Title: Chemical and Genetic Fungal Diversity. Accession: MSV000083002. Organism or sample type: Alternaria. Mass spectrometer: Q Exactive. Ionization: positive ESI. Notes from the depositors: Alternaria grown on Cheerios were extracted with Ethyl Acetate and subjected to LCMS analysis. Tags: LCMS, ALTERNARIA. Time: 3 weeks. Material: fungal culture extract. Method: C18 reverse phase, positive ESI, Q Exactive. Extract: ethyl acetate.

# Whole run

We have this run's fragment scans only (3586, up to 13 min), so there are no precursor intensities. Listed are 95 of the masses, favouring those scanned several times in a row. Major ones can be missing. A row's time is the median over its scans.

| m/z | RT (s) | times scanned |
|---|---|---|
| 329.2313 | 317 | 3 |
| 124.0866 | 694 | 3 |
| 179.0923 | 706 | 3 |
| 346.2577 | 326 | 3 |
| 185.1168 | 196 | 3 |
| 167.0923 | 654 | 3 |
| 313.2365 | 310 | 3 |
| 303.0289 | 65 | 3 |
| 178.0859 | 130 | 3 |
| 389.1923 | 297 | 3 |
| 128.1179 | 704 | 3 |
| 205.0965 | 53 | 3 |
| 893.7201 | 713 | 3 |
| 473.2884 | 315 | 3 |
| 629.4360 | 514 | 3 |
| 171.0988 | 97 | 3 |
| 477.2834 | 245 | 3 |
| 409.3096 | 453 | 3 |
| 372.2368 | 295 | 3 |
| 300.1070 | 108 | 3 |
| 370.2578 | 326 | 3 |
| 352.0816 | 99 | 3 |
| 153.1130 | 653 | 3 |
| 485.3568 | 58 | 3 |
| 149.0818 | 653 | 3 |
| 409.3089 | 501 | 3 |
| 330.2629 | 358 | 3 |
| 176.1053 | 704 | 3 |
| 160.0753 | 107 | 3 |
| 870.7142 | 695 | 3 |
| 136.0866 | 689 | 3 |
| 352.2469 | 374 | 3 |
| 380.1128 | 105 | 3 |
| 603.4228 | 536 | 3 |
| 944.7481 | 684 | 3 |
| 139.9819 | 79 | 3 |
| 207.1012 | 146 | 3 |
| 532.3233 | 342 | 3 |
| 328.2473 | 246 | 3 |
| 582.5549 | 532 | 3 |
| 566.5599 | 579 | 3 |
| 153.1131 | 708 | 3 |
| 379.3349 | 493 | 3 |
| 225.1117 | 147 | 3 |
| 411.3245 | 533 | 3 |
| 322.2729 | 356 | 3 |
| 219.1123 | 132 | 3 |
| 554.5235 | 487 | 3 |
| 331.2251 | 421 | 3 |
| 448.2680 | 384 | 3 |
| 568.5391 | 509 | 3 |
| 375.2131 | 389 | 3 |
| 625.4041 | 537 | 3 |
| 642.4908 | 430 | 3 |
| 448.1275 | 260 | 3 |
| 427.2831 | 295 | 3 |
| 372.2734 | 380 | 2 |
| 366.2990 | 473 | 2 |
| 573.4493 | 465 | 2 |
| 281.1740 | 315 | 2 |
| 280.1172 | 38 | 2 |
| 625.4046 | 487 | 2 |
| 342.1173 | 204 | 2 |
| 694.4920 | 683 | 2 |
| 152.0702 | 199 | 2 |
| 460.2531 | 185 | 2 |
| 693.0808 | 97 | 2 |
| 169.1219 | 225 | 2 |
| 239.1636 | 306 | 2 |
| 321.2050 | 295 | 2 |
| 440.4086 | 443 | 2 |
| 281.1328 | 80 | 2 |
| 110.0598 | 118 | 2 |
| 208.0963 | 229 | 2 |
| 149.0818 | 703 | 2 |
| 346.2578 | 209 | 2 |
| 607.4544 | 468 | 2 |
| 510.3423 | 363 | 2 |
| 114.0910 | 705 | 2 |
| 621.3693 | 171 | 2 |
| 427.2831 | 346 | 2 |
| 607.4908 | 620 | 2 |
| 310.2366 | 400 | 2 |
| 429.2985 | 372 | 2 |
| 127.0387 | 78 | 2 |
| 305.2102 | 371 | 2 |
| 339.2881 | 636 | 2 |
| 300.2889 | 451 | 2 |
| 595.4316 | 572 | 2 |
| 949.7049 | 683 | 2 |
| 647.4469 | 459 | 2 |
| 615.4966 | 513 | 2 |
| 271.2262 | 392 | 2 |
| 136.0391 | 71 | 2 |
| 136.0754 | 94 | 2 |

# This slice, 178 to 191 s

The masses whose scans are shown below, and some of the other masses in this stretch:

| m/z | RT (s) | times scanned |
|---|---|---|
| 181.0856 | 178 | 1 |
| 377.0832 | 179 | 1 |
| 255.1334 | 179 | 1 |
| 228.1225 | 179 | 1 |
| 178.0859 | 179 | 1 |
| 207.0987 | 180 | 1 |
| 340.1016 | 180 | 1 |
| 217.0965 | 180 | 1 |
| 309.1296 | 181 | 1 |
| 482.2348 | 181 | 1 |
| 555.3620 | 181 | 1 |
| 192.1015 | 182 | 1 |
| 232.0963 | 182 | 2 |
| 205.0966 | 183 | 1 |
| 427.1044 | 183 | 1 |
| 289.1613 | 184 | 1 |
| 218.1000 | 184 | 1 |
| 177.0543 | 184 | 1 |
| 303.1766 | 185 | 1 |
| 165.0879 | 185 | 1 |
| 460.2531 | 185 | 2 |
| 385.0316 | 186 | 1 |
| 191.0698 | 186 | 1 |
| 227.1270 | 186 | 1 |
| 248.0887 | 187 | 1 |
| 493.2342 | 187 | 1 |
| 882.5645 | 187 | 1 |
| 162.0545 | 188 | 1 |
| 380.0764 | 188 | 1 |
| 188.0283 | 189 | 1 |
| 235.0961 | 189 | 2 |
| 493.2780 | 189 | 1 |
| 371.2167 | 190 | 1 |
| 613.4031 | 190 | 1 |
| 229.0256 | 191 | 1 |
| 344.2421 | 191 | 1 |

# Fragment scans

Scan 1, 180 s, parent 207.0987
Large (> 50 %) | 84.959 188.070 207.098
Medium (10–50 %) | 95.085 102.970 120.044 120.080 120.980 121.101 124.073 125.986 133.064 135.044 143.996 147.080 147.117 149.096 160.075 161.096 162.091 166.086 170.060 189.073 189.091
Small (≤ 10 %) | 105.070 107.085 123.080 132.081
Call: Small ions: 166.086 C9H12NO2+, 162.091 C10H12NO+, 132.081 C9H10N+, 123.080 C8H11O+, 107.085 C8H11+, 95.085 C7H11+.

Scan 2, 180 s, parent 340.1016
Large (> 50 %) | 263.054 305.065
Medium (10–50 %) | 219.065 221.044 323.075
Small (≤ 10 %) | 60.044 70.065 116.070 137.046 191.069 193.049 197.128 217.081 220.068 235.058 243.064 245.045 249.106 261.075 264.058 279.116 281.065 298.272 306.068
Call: C15H18NO8+; most likely C15H14O8 as [M+NH4]+. No structure assigned.
Annotated peaks:
  191.069: C11H11O3+
  193.049: C10H9O4+
  219.065: C12H11O4+
  221.044: C11H9O5+
  263.054: C13H11O6+ (loss of C2H7NO2)
  305.065: C15H13O7+ (loss of H2O + NH3)
  323.075: C15H15O8+ (loss of NH3)

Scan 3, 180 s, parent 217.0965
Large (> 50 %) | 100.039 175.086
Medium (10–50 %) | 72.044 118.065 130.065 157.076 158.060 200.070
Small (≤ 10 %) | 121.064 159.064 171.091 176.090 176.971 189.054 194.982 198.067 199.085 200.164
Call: Tentatively N-Acetyl-beta-oxotryptamine, CC(=O)NCC(=O)c1c[nH]c2ccccc12 (C12H12N2O2, [M+H]+). Likely class: Indoles and derivatives.
Annotated peaks:
  72.044: C3H6NO+
  100.039: C4H6NO2+
  118.065: C8H8N+ (loss of C4H5NO2)
  121.064: C8H9O+ (loss of C4H4N2O)
  130.065: C9H8N+ (loss of C3H5NO2)
  157.076: C10H9N2+ (loss of C2H4O2)
  158.060: C10H8NO+ (loss of C2H5NO)
  171.091: C11H11N2+ (loss of CH2O2)
  175.086: C10H11N2O+ (loss of C2H2O)
  199.085: C12H11N2O+ (loss of H2O)
  200.070: C12H10NO2+ (loss of NH3)
Candidates for C12H12N2O2 [M+H]+, with the chance of each:
  N-Acetyl-beta-oxotryptamine, CC(=O)NCC(=O)c1c[nH]c2ccccc12: 0.70
  N-[(1S)-1-(1H-indol-3-yl)-2-oxoethyl]acetamide, CC(=O)NC(C=O)c1c[nH]c2ccccc12: 0.04
  not listed: 0.26

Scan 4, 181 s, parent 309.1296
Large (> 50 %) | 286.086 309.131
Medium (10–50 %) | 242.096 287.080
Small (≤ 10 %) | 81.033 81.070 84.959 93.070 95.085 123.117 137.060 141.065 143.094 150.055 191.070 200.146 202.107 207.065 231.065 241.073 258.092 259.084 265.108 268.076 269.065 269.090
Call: Best ion formula, uncertain: C14H22NaO6+. This ion alone may not settle the call.

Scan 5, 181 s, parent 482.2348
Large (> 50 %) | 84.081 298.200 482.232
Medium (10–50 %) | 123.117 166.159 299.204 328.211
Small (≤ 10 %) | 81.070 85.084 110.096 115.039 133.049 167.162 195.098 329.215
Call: C22H37NNaO9+; most likely C22H37NO9 as [M+Na]+. No structure assigned. This ion alone may not settle the call.
Annotated peaks:
  84.081: C5H10N+
  110.096: C7H12N+
  123.117: C9H15+
  166.159: C11H20N+
  298.200: C16H28NO4+
  328.211: C17H30NO5+
  482.232: C22H37NNaO9+ (precursor)

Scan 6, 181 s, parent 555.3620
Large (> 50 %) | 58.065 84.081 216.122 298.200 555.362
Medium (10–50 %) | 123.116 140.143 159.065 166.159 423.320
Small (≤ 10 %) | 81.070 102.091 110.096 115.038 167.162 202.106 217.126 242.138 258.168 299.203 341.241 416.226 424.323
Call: C29H51N2O8+; most likely C29H50N2O8 as [M+H]+. No structure assigned.
Annotated peaks:
  58.065: C3H8N+
  81.070: C6H9+
  84.081: C5H10N+
  102.091: C5H12NO+
  110.096: C7H12N+
  115.038: C5H7O3+
  123.116: C9H15+
  140.143: C9H18N+
  159.065: C7H11O4+
  166.159: C11H20N+
  202.106: C9H16NO4+
  216.122: C10H18NO4+
  242.138: C12H20NO4+
  298.200: C16H28NO4+
  423.320: C24H43N2O4+
  555.362: C29H51N2O8+ (precursor)

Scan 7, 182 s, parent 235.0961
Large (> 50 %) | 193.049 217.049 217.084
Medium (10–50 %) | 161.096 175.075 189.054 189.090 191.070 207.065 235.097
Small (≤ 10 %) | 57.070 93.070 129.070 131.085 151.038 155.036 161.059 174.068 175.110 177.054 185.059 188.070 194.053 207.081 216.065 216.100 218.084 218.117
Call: C13H15O4+; most likely C13H14O4 as [M+H]+. No structure assigned.
Annotated peaks:
  57.070: C4H9+
  93.070: C7H9+
  129.070: C10H9+
  131.085: C10H11+
  151.038: C8H7O3+ (loss of C5H8O)
  161.059: C10H9O2+ (loss of C3H6O2)
  161.096: C11H13O+ (loss of C2H2O3)
  175.075: C11H11O2+ (loss of C2H4O2)
  177.054: C10H9O3+ (loss of C3H6O)
  185.059: C12H9O2+
  189.054: C11H9O3+ (loss of C2H6O)
  189.090: C12H13O2+ (loss of CH2O2)
  191.070: C11H11O3+ (loss of C2H4O)
  193.049: C10H9O4+ (loss of C3H6)
  207.065: C11H11O4+ (loss of C2H4)
  235.097: C13H15O4+ (precursor)

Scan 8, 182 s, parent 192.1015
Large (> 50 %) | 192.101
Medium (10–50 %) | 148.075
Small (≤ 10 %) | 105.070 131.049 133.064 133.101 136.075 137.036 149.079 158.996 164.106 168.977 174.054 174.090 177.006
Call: Ion formula C11H14NO2+; adduct and structure open.
Annotated peaks:
  131.049: C9H7O+ (loss of C2H7NO)
  136.075: C8H10NO+ (loss of C3H4O)
  148.075: C9H10NO+ (loss of C2H4O)
  164.106: C10H14NO+ (loss of CO)
  174.090: C11H12NO+ (loss of H2O)
  192.101: C11H14NO2+ (precursor)

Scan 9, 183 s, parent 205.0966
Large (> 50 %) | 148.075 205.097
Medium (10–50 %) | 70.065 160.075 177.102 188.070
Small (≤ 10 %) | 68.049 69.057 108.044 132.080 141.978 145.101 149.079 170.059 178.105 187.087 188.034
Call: C11H13N2O2+; most likely C11H12N2O2 as [M+H]+. No structure assigned.
Annotated peaks:
  70.065: C4H8N+
  148.075: C9H10NO+ (loss of C2H3NO)
  160.075: C10H10NO+ (loss of CH3NO)
  177.102: C10H13N2O+ (loss of CO)
  188.070: C11H10NO2+ (loss of NH3)
  205.097: C11H13N2O2+ (precursor)

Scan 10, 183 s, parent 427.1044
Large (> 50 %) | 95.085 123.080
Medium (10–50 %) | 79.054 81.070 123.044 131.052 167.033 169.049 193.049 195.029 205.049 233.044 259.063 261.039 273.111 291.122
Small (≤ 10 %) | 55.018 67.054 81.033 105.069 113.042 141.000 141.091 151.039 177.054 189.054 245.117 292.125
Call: C19H23O9S+; most likely C19H22O9S as [M+H]+. No structure assigned. Likely class: Macrolides and analogues.
Annotated peaks:
  55.018: C3H3O+
  67.054: C5H7+
  79.054: C6H7+
  81.033: C5H5O+
  81.070: C6H9+
  95.085: C7H11+
  105.069: C8H9+
  113.042: C6H9S+
  123.044: C7H7O2+
  123.080: C8H11O+
  131.052: C6H11OS+
  141.000: C6H5O2S+
  141.091: C8H13O2+
  151.039: C8H7O3+
  167.033: C8H7O4+
  169.049: C8H9O4+
  177.054: C10H9O3+
  189.054: C11H9O3+
  193.049: C10H9O4+
  195.029: C9H7O5+
  205.049: C11H9O4+
  233.044: C12H9O5+
  245.117: C15H17O3+
  259.063: C11H15O5S+
  261.039: C13H9O6+
  273.111: C16H17O4+
  291.122: C16H19O5+
Candidates for C19H22O9S [M+H]+, with the chance of each:
  CC1CCCC(S(=O)CC(=O)C(=O)O)CC(=O)c2c(O)cc(O)cc2CC(=O)O1 (in silico): 0.07
  Cyclosulfoxicurvularin, CC1CCCC2C(C(=O)c3c(O)cc(O)cc3CC(=O)O1)C(O)(C(=O)O)C[S+]2[O-]: 0.05
  not listed: 0.88

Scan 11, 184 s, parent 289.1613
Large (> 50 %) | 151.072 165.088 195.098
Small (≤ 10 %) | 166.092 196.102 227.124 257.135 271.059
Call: Ion formula C10H21N6O4+; adduct and structure open. Likely class: Organooxygen compounds.
Annotated peaks:
  195.098: C7H11N6O+
  227.124: C8H15N6O2+ (loss of C2H6O2)

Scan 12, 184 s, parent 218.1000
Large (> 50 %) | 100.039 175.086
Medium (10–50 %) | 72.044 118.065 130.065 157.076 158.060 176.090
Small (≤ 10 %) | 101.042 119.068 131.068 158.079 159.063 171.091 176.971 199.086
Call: Tentatively N-Acetyl-beta-oxotryptamine, CC(=O)NCC(=O)c1c[nH]c2ccccc12 (C12H12N2O2, [M+H]+). Likely class: Indoles and derivatives. What was isolated is the M+1 isotope of that ion.

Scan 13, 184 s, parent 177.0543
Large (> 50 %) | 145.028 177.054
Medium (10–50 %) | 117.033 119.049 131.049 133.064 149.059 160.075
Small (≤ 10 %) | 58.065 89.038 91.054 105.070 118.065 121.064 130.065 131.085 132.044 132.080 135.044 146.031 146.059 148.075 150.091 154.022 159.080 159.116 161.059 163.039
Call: C10H9O3+; most likely C10H8O3 as [M+H]+. No structure assigned.
Annotated peaks:
  91.054: C7H7+ (loss of C3H2O3)
  105.070: C8H9+ (loss of C2O3)
  117.033: C8H5O+ (loss of C2H4O2)
  119.049: C8H7O+ (loss of C2H2O2)
  121.064: C8H9O+ (loss of C2O2)
  131.049: C9H7O+ (loss of CH2O2)
  133.064: C9H9O+ (loss of CO2)
  135.044: C8H7O2+ (loss of C2H2O)
  145.028: C9H5O2+ (loss of CH4O)
  149.059: C9H9O2+ (loss of CO)
  163.039: C9H7O3+ (loss of CH2)
  177.054: C10H9O3+ (precursor)

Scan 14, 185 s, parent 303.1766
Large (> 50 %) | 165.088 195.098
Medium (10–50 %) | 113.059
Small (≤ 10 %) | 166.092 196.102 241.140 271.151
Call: Ion formula C11H23N6O4+; adduct and structure open.
Annotated peaks:
  113.059: C6H9O2+
  165.088: C6H9N6+

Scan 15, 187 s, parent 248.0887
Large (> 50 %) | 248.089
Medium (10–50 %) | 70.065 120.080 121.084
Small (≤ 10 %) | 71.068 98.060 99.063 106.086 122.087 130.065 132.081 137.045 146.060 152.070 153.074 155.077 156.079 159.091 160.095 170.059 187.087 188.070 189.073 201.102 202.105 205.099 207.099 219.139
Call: Best ion formula, uncertain: C11H15NNaO4+. This scan alone may not settle the call.

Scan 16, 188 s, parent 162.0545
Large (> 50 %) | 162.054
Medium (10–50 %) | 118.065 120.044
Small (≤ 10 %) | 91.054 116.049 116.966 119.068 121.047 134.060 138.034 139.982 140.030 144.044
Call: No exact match. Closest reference: Indolelactic acid, O=C(O)C(O)Cc1c[nH]c2ccccc12 ([M+H-H2O]+ 188.0706), shifted by -26.0157 (-C2H2). Ion formula C9H8NO2+. The formula is firmer than the structure.
Annotated peaks:
  91.054: C7H7+ (loss of C2HNO2)
  116.049: C8H6N+ (loss of CH2O2)
  118.065: C8H8N+ (loss of CO2)
  120.044: C7H6NO+ (loss of C2H2O)
  144.044: C9H6NO+ (loss of H2O)
  162.054: C9H8NO2+ (precursor)

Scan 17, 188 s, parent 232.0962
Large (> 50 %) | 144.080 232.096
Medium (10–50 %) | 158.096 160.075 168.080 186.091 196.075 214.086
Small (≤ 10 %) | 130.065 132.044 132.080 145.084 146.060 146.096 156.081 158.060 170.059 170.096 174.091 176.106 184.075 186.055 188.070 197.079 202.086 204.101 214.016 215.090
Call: C13H14NO3+; most likely C13H13NO3 as [M+H]+. No structure assigned.
Annotated peaks:
  130.065: C9H8N+
  132.044: C8H6NO+
  132.080: C9H10N+
  144.080: C10H10N+ (loss of C3H4O3)
  146.060: C9H8NO+ (loss of C4H6O2)
  146.096: C10H12N+ (loss of C3H2O3)
  158.060: C10H8NO+ (loss of C3H6O2)
  158.096: C11H12N+ (loss of C2H2O3)
  160.075: C10H10NO+ (loss of C3H4O2)
  168.080: C12H10N+ (loss of CH2O2 + H2O)
  170.059: C11H8NO+ (loss of C2H6O2)
  170.096: C12H12N+ (loss of CH2O3)
  174.091: C11H12NO+ (loss of C2H2O2)
  176.106: C11H14NO+ (loss of C2O2)
  184.075: C12H10NO+ (loss of CH4O2)
  186.055: C11H8NO2+ (loss of C2H6O)
  186.091: C12H12NO+ (loss of CH2O2)
  188.070: C11H10NO2+ (loss of C2H4O)
  196.075: C13H10NO+ (loss of 2 H2O)
  202.086: C12H12NO2+ (loss of CH2O)
  204.101: C12H14NO2+ (loss of CO)
  214.086: C13H12NO2+ (loss of H2O)
  232.096: C13H14NO3+ (precursor)

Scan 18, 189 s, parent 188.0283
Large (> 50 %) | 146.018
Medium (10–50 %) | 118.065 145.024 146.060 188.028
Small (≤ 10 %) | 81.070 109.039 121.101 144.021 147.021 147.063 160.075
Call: Precursor loses C2H2O to 146.018. Small ions: 109.039 C5H5N2O+.

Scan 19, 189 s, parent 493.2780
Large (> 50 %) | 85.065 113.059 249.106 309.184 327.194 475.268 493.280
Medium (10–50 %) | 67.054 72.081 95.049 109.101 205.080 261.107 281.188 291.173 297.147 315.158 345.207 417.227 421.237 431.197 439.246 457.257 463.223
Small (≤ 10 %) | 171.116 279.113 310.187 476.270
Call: C27H41O8+; most likely C27H40O8 as [M+H]+. No structure assigned. Likely class: Steroids and steroid derivatives.
Annotated peaks:
  67.054: C5H7+
  85.065: C5H9O+
  95.049: C6H7O+
  109.101: C8H13+
  113.059: C6H9O2+
  171.116: C13H15+
  281.188: C20H25O+
  315.158: C19H23O4+
  327.194: C21H27O3+
  417.227: C24H33O6+ (loss of C3H8O2)
  421.237: C27H33O4+
  439.246: C27H35O5+ (loss of 3 H2O)
  457.257: C27H37O6+ (loss of 2 H2O)
  475.268: C27H39O7+ (loss of H2O)
  493.280: C27H41O8+ (precursor)

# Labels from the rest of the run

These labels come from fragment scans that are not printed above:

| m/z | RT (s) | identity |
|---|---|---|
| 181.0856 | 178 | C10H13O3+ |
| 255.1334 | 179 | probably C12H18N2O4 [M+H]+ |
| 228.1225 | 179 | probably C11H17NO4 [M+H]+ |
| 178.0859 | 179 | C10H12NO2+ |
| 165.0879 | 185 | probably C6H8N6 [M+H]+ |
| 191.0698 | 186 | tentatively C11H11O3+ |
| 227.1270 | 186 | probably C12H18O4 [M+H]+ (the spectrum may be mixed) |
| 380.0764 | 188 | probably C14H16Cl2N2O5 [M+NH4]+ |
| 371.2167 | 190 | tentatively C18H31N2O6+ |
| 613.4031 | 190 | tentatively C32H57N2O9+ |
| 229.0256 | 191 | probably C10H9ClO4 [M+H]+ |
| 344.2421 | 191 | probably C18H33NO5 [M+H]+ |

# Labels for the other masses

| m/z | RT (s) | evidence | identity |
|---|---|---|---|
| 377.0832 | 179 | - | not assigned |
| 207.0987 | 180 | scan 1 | not assigned |
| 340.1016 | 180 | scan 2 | probably C15H14O8 [M+NH4]+ |
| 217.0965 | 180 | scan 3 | tentatively N-Acetyl-beta-oxotryptamine, C12H12N2O2 [M+H]+ |
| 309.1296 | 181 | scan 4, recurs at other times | tentatively C14H22NaO6+ (perhaps background, or a peak's tail) |
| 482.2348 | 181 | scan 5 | probably C22H37NO9 [M+Na]+ |
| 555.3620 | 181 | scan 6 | probably C29H50N2O8 [M+H]+ |
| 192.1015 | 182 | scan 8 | C11H14NO2+ |
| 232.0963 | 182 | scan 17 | probably C13H13NO3 [M+H]+ |
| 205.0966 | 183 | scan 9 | probably C11H12N2O2 [M+H]+ |
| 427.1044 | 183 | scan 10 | probably C19H22O9S [M+H]+ |
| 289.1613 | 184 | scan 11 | C10H21N6O4+ |
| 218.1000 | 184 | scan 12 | perhaps an isotope peak of C12H13N2O2+ |
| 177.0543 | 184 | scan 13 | probably C10H8O3 [M+H]+ |
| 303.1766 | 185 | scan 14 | C11H23N6O4+ |
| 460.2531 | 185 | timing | probably [M+H]+ of the molecule that gives 482.2348 (C22H37NO9) |
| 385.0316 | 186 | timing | probably [M+Na]+ of the molecule that gives 380.0764 (C14H16Cl2N2O5) |
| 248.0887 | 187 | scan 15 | tentatively C11H15NNaO4+ |
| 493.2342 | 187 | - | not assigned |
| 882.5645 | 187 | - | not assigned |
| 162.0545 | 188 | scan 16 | C9H8NO2+ |
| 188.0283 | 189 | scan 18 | not assigned |
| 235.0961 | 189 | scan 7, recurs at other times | probably C13H14O4 [M+H]+ (perhaps background, or a peak's tail) |
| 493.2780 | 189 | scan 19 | probably C27H40O8 [M+H]+ |

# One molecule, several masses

- At 181 s, 2 masses probably come from one molecule, C22H37NO9: 482.2348 [M+Na]+ and 460.2531 [M+H]+.
- At 188 s, 2 masses probably come from one molecule, C14H16Cl2N2O5: 380.0764 [M+NH4]+ and 385.0316 [M+Na]+.